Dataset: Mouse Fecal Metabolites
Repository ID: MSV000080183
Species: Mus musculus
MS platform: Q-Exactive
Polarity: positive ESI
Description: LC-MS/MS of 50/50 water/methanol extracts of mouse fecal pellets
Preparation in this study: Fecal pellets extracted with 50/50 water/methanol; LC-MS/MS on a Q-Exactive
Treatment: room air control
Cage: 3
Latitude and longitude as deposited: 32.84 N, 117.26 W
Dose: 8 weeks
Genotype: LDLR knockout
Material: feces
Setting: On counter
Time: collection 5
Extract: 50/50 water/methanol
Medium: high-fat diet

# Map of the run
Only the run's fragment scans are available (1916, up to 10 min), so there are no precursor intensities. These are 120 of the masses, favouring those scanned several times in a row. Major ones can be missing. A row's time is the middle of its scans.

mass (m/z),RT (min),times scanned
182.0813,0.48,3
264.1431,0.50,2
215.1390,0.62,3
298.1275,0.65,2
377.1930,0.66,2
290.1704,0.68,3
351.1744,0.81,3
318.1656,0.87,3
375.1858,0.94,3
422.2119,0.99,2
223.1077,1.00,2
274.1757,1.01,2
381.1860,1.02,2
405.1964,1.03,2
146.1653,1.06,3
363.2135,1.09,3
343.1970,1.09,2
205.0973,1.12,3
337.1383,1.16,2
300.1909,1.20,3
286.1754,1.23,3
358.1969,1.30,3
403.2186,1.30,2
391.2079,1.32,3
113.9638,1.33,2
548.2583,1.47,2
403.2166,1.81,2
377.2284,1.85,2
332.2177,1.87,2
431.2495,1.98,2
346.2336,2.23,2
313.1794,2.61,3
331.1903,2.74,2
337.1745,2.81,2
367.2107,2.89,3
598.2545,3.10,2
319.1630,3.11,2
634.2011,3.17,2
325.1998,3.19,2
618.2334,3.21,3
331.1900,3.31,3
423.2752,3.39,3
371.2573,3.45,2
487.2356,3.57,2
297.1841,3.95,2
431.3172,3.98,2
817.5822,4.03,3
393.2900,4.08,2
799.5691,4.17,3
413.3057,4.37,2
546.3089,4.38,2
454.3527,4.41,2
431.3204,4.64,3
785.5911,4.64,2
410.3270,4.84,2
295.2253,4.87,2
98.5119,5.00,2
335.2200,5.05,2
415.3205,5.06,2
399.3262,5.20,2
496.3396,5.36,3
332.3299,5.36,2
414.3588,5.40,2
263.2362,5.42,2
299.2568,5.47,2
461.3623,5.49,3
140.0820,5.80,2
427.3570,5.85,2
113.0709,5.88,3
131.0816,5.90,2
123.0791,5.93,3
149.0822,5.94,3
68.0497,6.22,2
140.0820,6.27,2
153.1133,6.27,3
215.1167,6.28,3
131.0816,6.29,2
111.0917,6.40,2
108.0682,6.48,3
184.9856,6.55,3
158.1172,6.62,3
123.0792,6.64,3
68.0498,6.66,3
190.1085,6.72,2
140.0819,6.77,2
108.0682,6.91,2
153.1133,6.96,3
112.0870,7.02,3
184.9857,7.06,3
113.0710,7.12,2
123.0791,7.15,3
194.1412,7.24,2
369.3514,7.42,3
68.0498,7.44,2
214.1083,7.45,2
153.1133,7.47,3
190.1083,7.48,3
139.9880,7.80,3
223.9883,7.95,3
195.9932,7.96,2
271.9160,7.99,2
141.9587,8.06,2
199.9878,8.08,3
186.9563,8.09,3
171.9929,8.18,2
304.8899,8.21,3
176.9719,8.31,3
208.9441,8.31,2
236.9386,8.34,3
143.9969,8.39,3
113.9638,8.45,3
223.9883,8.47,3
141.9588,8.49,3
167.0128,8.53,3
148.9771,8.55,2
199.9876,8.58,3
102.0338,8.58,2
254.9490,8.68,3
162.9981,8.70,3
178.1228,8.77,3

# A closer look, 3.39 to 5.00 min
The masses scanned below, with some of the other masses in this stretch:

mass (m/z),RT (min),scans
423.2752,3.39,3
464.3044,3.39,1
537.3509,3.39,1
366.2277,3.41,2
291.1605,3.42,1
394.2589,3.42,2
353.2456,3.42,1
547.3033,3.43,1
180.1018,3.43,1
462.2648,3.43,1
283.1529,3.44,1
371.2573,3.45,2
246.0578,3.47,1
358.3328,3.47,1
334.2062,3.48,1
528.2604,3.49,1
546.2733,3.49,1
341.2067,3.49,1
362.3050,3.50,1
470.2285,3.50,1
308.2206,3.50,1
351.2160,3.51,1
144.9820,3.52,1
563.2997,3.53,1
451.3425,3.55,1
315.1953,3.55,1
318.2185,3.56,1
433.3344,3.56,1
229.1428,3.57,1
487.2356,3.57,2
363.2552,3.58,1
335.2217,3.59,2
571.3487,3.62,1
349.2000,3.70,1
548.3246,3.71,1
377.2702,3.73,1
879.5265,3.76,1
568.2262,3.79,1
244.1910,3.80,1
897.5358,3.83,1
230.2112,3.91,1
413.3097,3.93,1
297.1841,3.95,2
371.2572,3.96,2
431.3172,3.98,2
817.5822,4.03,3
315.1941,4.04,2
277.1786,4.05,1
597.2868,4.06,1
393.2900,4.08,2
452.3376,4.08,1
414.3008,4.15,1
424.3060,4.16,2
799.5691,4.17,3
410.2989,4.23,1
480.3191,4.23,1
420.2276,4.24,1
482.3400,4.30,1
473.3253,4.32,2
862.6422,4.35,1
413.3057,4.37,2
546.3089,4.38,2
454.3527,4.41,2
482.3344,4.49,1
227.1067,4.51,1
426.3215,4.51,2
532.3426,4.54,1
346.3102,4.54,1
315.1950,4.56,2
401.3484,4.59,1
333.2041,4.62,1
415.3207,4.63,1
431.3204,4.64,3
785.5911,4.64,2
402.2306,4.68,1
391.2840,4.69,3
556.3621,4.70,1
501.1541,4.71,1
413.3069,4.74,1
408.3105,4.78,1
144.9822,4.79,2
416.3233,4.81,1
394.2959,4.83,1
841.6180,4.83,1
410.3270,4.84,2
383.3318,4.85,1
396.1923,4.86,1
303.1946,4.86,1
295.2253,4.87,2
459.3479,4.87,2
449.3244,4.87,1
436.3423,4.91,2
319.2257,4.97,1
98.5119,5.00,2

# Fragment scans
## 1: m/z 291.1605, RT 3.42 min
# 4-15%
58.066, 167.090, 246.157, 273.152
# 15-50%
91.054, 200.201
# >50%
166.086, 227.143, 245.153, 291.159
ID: Ion C17H23O4+, likely [M+H]+ of C17H22O4; structure open.
Peak formulas, by exact mass:
- 291.159 = C17H23O4+ (precursor)
- 245.153 = C16H21O2+ (loss of CH2O2)
- 227.143 = C16H19O+ (loss of CH2O2 + H2O)
- 91.054 = C7H7+

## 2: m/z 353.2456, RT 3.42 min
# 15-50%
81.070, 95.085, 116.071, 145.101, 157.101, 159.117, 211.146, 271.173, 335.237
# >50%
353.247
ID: Losses from the precursor: H2O to 335.237. By mass alone: 159.117 C12H15+, 157.101 C12H13+, 145.101 C11H13+, 116.071 C5H10NO2+, 95.085 C7H11+, 81.070 C6H9+. Ranked ion formulas (unconfirmed): C19H33N2O4+, score 0.12. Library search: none.

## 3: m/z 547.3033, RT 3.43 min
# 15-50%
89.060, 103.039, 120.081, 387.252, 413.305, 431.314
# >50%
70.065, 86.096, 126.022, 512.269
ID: Ion formula probably C26H47N2O8S+. Another ion of the same compound would help confirm this.
Peak formulas, by exact mass:
- 512.269 = C26H42NO7S+ (loss of H2O + NH3)
- 431.314 = C22H43N2O6+
- 413.305 = C24H45O3S+
- 387.252 = C24H35O4+
- 126.022 = C2H8NO3S+
- 120.081 = C8H10N+
- 103.039 = C4H7O3+
- 89.060 = C4H9O2+
- 86.096 = C5H12N+
- 70.065 = C4H8N+

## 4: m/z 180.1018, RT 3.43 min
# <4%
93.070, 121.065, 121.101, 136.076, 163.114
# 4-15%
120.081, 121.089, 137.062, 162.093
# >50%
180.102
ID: Ion C10H14NO2+, likely [M+H]+ of C10H13NO2; structure open. A better scan would help confirm this.
Peak formulas, by exact mass:
- 180.102 = C10H14NO2+ (precursor)
- 136.076 = C8H10NO+ (loss of C2H4O)
- 121.101 = C9H13+ (loss of CHNO2)
- 121.065 = C8H9O+ (loss of C2H5NO)
- 120.081 = C8H10N+ (loss of C2H4O2)
- 93.070 = C7H9+ (loss of C3H5NO2)

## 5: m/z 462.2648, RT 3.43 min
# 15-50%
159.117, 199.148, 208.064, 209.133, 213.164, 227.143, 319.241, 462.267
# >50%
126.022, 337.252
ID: Ion formula probably C26H40NO4S+. May be an in-source fragment.
Peak formulas, by exact mass:
- 462.267 = C26H40NO4S+ (precursor)
- 337.252 = C24H33O+
- 319.241 = C24H31+
- 227.143 = C16H19O+
- 213.164 = C16H21+
- 209.133 = C16H17+
- 208.064 = C7H14NO4S+
- 199.148 = C15H19+
- 159.117 = C12H15+
- 126.022 = C2H8NO3S+

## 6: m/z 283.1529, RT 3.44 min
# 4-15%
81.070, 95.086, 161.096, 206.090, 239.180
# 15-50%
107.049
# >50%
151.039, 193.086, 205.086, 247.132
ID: Ion C15H23O5+, likely [M+H]+ of C15H22O5; structure open.
Peak formulas, by exact mass:
- 247.132 = C15H19O3+ (loss of 2 H2O)
- 205.086 = C12H13O3+
- 193.086 = C11H13O3+ (loss of C4H10O2)
- 161.096 = C11H13O+
- 151.039 = C8H7O3+
- 107.049 = C7H7O+
- 95.086 = C7H11+
- 81.070 = C6H9+

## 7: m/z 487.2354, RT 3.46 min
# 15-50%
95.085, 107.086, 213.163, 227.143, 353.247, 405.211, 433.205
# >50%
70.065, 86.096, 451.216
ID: Losses from the precursor: 2 H2O to 451.216, 3 H2O to 433.205. By mass alone: 107.086 C8H11+, 95.085 C7H11+, 86.096 C5H12N+, 70.065 C4H8N+. Commonly read as 86.096 (leucine or isoleucine immonium), 70.065 (proline immonium), though other structures fit. No formula scored well. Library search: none.

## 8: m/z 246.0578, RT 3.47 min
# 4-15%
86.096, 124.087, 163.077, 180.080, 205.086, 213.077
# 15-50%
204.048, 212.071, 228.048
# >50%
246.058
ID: Ion C13H12NO2S+, likely [M+H]+ of C13H11NO2S; structure open.
Peak formulas, by exact mass:
- 246.058 = C13H12NO2S+ (precursor)
- 228.048 = C13H10NOS+ (loss of H2O)
- 212.071 = C13H10NO2+ (loss of H2S)
- 204.048 = C11H10NOS+ (loss of C2H2O)
- 180.080 = C13H10N+ (loss of H2O2S)

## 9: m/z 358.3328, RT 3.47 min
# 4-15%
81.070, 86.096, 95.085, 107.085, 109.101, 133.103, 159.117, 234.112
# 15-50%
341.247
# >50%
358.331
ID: By mass alone: 109.101 C8H13+, 107.085 C8H11+, 95.085 C7H11+, 86.096 C5H12N+, 81.070 C6H9+. Commonly read as 86.096 (leucine or isoleucine immonium), though other structures fit. No formula scored well. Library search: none.

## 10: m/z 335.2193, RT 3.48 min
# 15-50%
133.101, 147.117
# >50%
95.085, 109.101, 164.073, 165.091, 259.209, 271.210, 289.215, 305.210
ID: Losses from the precursor: CH2O to 305.210, CH2O2 to 289.215. By mass alone: 147.117 C11H15+, 133.101 C10H13+, 109.101 C8H13+, 95.085 C7H11+. No formula scored well. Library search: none.

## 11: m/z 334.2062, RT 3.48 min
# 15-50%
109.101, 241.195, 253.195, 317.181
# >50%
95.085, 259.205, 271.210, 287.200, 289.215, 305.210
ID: Losses from the precursor: NH3 to 317.181. By mass alone: 109.101 C8H13+, 95.085 C7H11+. No formula scored well. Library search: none.

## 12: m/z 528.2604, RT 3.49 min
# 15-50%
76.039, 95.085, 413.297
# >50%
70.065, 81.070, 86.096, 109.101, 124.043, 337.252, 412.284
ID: By mass alone: 109.101 C8H13+, 95.085 C7H11+, 86.096 C5H12N+, 81.070 C6H9+, 76.039 C2H6NO2+, 70.065 C4H8N+. Commonly read as 86.096 (leucine or isoleucine immonium), 70.065 (proline immonium), though other structures fit. No formula scored well. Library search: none.

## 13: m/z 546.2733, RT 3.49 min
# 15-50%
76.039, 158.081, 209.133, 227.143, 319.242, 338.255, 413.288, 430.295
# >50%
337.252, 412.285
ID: [M+H]+ of C26H43NO9S; a weak lead is CC(CCC(=O)NCC(=O)O)C1CCC2C3C(O)CC4CC(OS(=O)(=O)O)CCC4(C)C3CC(O)C12C or something close to it. Class: Steroids and steroid derivatives.
Ranked candidates for C26H43NO9S [M+H]+:
- CC(CCC(=O)NCC(=O)O)C1CCC2C3C(O)CC4CC(OS(=O)(=O)O)CCC4(C)C3CC(O)C12C, p=0.20
- CC(CCC(=O)NCC(=O)O)C1CCC2C3C(OS(=O)(=O)O)CC4CC(O)CCC4(C)C3CC(O)C12C, p=0.06
- not listed, p=0.74
Peak formulas, by exact mass:
- 337.252 = C24H33O+
- 319.242 = C24H31+
- 227.143 = C16H19O+
- 209.133 = C16H17+
- 158.081 = C7H12NO3+
- 76.039 = C2H6NO2+

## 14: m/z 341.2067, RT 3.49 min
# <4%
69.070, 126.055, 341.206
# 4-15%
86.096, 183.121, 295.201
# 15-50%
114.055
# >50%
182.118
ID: Ion C17H29N2O5+, likely [M+H]+ of C17H28N2O5; structure open. Class: Carboxylic acids and derivatives. A better scan would help confirm this.
Peak formulas, by exact mass:
- 341.206 = C17H29N2O5+ (precursor)
- 295.201 = C16H27N2O3+ (loss of CH2O2)
- 182.118 = C10H16NO2+
- 114.055 = C5H8NO2+
- 86.096 = C5H12N+

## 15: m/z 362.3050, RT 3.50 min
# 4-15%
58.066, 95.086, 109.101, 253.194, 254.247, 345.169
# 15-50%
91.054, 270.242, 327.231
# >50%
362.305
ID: [M]+ of C23H40NO2; a weak lead is C[N+](C)(CCCCCCCCCCCCCC(=O)O)Cc1ccccc1 or something close to it.
Ranked candidates for C23H40NO2 [M]+:
- C[N+](C)(CCCCCCCCCCCCCC(=O)O)Cc1ccccc1, p=0.41
- not listed, p=0.59
Peak formulas, by exact mass:
- 362.305 = C23H40NO2+ (precursor)
- 270.242 = C16H32NO2+ (loss of C7H8)
- 254.247 = C16H32NO+
- 109.101 = C8H13+
- 95.086 = C7H11+
- 91.054 = C7H7+
- 58.066 = C3H8N+

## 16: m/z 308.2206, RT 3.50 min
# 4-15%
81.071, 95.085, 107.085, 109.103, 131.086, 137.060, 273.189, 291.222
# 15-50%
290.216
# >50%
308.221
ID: Ion formula probably C18H30NO3+.

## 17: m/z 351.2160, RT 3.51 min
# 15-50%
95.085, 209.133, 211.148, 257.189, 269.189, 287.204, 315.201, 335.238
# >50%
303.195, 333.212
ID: By mass alone: 95.085 C7H11+. No formula scored well. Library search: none.

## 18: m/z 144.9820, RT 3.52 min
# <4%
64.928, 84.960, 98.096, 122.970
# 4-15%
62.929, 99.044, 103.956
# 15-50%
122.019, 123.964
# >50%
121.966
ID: Likely inorganic or metal-containing ion.

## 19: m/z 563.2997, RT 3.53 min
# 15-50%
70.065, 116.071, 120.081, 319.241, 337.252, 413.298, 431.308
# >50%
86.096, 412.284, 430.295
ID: Comes out with scan 13, and the two masses fit one molecule, C26H43NO9S, as [M+H]+ there and [M+NH4]+ here. [M+NH4]+ of C26H43NO9S; a weak lead is CC(CCC(=O)NCC(=O)O)C1CCC2C3C(O)CC4CC(OS(=O)(=O)O)CCC4(C)C3CC(O)C12C or something close to it. Class: Steroids and steroid derivatives. A better scan would help confirm this.
Ranked candidates for C26H43NO9S [M+NH4]+:
- CC(CCC(=O)NCC(=O)O)C1CCC2C3C(O)CC4CC(OS(=O)(=O)O)CCC4(C)C3CC(O)C12C, p=0.22
- CC(CCC(=O)NCC(=O)O)C1CCC2C3C(OS(=O)(=O)O)CC4CC(O)CCC4(C)C3CC(O)C12C, p=0.07
- not listed, p=0.71
Peak formulas, by exact mass:
- 430.295 = C23H44NO4S+
- 413.298 = C22H41N2O5+
- 120.081 = C8H10N+
- 116.071 = C5H10NO2+
- 86.096 = C5H12N+
- 70.065 = C4H8N+

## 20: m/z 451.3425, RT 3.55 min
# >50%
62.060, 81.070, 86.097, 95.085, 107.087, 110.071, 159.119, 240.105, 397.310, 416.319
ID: Losses from the precursor: 3 H2O to 397.310. By mass alone: 107.087 C8H11+, 95.085 C7H11+, 86.097 C5H12N+, 81.070 C6H9+, 62.060 C2H8NO+. Commonly read as 86.097 (leucine or isoleucine immonium), though other structures fit. No formula scored well. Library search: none.

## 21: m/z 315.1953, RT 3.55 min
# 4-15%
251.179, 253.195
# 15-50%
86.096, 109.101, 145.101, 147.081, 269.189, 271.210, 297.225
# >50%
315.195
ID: Losses from the precursor: CH2O2 to 269.189, CH2O2 + H2O to 251.179. By mass alone: 145.101 C11H13+, 109.101 C8H13+, 86.096 C5H12N+. Commonly read as 86.096 (leucine or isoleucine immonium), though other structures fit. No formula scored well. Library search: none.

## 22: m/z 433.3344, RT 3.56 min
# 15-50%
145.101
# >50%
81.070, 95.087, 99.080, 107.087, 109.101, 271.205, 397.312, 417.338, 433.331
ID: Losses from the precursor: 2 H2O to 397.312. By mass alone: 145.101 C11H13+, 109.101 C8H13+, 107.087 C8H11+, 95.087 C7H11+, 81.070 C6H9+. No formula scored well. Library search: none.

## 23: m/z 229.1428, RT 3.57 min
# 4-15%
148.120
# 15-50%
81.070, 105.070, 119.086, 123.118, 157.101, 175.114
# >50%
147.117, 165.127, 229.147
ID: Losses from the precursor: CH2O2 + H2O to 165.127. By mass alone: 81.070 C6H9+. No formula scored well. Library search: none.

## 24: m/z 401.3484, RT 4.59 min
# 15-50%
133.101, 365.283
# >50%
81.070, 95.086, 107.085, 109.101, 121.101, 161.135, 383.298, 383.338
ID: Losses from the precursor: H2O to 383.338. By mass alone: 133.101 C10H13+, 121.101 C9H13+, 109.101 C8H13+, 107.085 C8H11+, 95.086 C7H11+, 81.070 C6H9+. No formula scored well. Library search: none.

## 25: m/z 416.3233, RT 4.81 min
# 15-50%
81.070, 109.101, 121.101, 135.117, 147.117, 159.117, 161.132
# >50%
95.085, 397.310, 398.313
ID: Ion formula C27H43O3+; adduct and structure open. What was isolated is the M+1 isotope of that ion.

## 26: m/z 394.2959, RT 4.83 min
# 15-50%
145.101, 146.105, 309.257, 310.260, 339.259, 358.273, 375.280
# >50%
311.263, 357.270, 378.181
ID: Ion formula C23H40NO4+; adduct and structure open. A better scan would help confirm this.

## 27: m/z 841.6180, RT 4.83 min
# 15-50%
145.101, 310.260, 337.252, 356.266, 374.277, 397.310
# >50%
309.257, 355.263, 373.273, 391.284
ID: By mass alone: 145.101 C11H13+. No formula scored well. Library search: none.

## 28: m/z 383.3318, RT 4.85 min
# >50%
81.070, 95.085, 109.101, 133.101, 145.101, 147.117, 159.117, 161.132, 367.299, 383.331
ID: By mass alone: 161.132 C12H17+, 159.117 C12H15+, 147.117 C11H15+, 145.101 C11H13+, 133.101 C10H13+, 109.101 C8H13+, 95.085 C7H11+, 81.070 C6H9+. No formula scored well. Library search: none.

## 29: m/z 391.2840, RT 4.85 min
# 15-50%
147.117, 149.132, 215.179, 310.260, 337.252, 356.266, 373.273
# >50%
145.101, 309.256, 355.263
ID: Putatively 12-Ketolithocholic acid (C24H38O4, [M+H]+): CC(CCC(=O)O)C1CCC2C3CCC4CC(O)CCC4(C)C3CC(=O)C12C. Compound class: Lipids and lipid-like molecules > Steroids and steroid derivatives.
Peak formulas, by exact mass:
- 373.273 = C24H37O3+ (loss of H2O)
- 355.263 = C24H35O2+ (loss of 2 H2O)
- 337.252 = C24H33O+ (loss of 3 H2O)
- 309.256 = C23H33+
- 215.179 = C16H23+
- 149.132 = C11H17+
- 147.117 = C11H15+
- 145.101 = C11H13+

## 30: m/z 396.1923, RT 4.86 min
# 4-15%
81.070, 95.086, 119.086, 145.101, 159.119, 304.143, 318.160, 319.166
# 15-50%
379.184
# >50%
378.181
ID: Ion formula probably C22H26N3O4+.
Peak formulas, by exact mass:
- 378.181 = C22H24N3O3+ (loss of H2O)
- 319.166 = C17H23N2O4+ (loss of C5H3N)
- 318.160 = C20H20N3O+ (loss of C2H6O3)
- 304.143 = C19H18N3O+ (loss of C3H8O3)
- 145.101 = C11H13+
- 119.086 = C9H11+
- 95.086 = C7H11+
- 81.070 = C6H9+

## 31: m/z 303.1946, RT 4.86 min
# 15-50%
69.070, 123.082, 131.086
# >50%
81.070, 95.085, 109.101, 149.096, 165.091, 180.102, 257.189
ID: Ion C19H27O3+, likely [M+H]+ of C19H26O3; structure open.
Peak formulas, by exact mass:
- 257.189 = C18H25O+ (loss of CH2O2)
- 165.091 = C10H13O2+
- 149.096 = C10H13O+
- 131.086 = C10H11+
- 109.101 = C8H13+
- 95.085 = C7H11+
- 81.070 = C6H9+
- 69.070 = C5H9+

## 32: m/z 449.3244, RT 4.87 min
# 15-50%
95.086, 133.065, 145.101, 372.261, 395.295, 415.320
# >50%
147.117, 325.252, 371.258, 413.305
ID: Ion C27H45O5+, likely [M+H]+ of C27H44O5; structure open. Class: Steroids and steroid derivatives.
Peak formulas, by exact mass:
- 413.305 = C27H41O3+ (loss of 2 H2O)
- 395.295 = C27H39O2+ (loss of 3 H2O)
- 371.258 = C24H35O3+
- 147.117 = C11H15+
- 145.101 = C11H13+
- 133.065 = C9H9O+
- 95.086 = C7H11+

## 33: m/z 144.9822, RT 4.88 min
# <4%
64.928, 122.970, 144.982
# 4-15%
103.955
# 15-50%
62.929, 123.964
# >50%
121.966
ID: Likely inorganic or metal-containing ion.

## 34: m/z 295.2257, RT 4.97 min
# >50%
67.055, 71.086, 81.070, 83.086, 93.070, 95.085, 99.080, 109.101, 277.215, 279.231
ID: Ion formula C18H31O3+; adduct and structure open.
Peak formulas, by exact mass:
- 277.215 = C18H29O2+ (loss of H2O)
- 109.101 = C8H13+
- 99.080 = C6H11O+
- 95.085 = C7H11+
- 93.070 = C7H9+
- 83.086 = C6H11+
- 81.070 = C6H9+
- 71.086 = C5H11+
- 67.055 = C5H7+

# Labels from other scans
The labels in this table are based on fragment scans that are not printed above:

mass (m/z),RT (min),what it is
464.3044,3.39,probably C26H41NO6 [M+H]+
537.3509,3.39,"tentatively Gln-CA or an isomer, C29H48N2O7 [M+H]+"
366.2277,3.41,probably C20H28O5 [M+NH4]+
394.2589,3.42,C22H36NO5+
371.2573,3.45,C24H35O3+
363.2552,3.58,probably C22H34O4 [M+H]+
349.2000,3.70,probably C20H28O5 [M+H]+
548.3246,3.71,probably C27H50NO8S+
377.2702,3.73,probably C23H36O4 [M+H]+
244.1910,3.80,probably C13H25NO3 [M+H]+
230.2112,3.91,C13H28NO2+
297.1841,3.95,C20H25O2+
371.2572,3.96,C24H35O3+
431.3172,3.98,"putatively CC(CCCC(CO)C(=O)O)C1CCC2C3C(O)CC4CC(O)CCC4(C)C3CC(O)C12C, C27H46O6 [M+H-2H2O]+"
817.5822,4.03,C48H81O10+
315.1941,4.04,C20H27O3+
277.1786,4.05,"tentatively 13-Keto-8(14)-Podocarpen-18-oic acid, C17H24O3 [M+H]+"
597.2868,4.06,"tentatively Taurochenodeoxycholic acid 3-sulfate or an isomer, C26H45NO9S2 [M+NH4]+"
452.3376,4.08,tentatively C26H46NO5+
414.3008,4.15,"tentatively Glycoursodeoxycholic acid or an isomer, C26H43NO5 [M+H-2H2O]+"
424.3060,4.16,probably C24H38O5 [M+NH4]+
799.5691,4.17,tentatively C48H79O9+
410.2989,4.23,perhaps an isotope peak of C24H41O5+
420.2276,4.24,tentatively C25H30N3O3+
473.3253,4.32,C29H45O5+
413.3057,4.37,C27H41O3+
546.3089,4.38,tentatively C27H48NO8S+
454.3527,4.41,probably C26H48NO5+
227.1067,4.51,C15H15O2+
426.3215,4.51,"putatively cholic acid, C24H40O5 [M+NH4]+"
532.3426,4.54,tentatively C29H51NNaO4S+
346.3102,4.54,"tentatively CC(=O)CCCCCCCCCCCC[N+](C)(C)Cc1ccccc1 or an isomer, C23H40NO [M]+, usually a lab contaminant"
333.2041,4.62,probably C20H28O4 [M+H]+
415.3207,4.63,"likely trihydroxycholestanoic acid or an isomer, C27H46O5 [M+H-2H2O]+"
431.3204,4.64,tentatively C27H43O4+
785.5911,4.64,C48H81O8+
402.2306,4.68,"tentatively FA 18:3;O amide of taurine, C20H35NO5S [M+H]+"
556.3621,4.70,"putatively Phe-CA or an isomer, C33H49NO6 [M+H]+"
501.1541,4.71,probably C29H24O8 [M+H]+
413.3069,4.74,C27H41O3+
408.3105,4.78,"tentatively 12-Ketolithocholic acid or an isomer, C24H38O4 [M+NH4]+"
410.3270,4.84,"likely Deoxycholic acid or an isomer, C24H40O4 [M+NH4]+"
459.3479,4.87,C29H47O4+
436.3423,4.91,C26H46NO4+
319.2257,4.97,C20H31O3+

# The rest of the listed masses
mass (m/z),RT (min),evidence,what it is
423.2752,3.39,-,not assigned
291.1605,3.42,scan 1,probably C17H22O4 [M+H]+
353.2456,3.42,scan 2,not assigned
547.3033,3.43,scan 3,tentatively C26H47N2O8S+
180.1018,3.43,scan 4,probably C10H13NO2 [M+H]+
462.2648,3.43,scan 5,tentatively C26H40NO4S+
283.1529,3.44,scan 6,probably C15H22O5 [M+H]+
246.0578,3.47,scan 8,probably C13H11NO2S [M+H]+
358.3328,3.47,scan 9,not assigned
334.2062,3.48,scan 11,not assigned
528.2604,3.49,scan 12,not assigned
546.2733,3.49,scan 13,"tentatively CC(CCC(=O)NCC(=O)O)C1CCC2C3C(O)CC4CC(OS(=O)(=O)O)CCC4(C)C3CC(O)C12C or an isomer, C26H43NO9S [M+H]+"
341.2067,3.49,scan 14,probably C17H28N2O5 [M+H]+
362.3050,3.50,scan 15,"tentatively C[N+](C)(CCCCCCCCCCCCCC(=O)O)Cc1ccccc1 or an isomer, C23H40NO2 [M]+"
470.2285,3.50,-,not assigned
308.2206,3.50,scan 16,tentatively C18H30NO3+
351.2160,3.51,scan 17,not assigned
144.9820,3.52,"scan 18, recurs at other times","probably an inorganic or metal-containing ion (perhaps background, or a peak's tail)"
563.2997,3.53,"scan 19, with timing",probably [M+NH4]+ of the molecule that gives 546.2733 (C26H43NO9S)
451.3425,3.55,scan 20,not assigned
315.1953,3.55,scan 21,not assigned
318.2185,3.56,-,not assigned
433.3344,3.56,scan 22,not assigned
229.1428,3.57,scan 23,not assigned
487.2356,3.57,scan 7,not assigned
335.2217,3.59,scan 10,not assigned
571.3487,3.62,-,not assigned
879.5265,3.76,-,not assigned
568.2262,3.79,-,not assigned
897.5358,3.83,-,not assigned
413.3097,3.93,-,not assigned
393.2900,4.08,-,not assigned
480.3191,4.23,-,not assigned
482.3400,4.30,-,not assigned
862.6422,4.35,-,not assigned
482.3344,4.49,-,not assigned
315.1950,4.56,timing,probably [M+H-H2O]+ of the molecule that gives 333.2041 (C20H28O4)
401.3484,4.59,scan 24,not assigned
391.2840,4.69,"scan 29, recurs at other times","putatively 12-Ketolithocholic acid, C24H38O4 [M+H]+ (perhaps background, or a peak's tail)"
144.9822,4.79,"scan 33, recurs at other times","probably an inorganic or metal-containing ion (perhaps background, or a peak's tail)"
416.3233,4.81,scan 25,perhaps an isotope peak of C27H43O3+
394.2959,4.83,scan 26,probably C23H40NO4+
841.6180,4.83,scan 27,not assigned
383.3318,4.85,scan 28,not assigned
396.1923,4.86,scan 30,tentatively C22H26N3O4+
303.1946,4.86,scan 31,probably C19H26O3 [M+H]+
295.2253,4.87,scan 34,C18H31O3+
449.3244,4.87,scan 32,probably C27H44O5 [M+H]+
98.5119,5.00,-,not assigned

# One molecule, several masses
- At 3.49 min, 2 masses probably come from one molecule, tentatively CC(CCC(=O)NCC(=O)O)C1CCC2C3C(O)CC4CC(OS(=O)(=O)O)CCC4(C)C3CC(O)C12C or an isomer (C26H43NO9S): 546.2733 [M+H]+ and 563.2997 [M+NH4]+.
- At 4.62 min, 2 masses probably come from one molecule, C20H28O4: 333.2041 [M+H]+ and 315.1950 [M+H-H2O]+.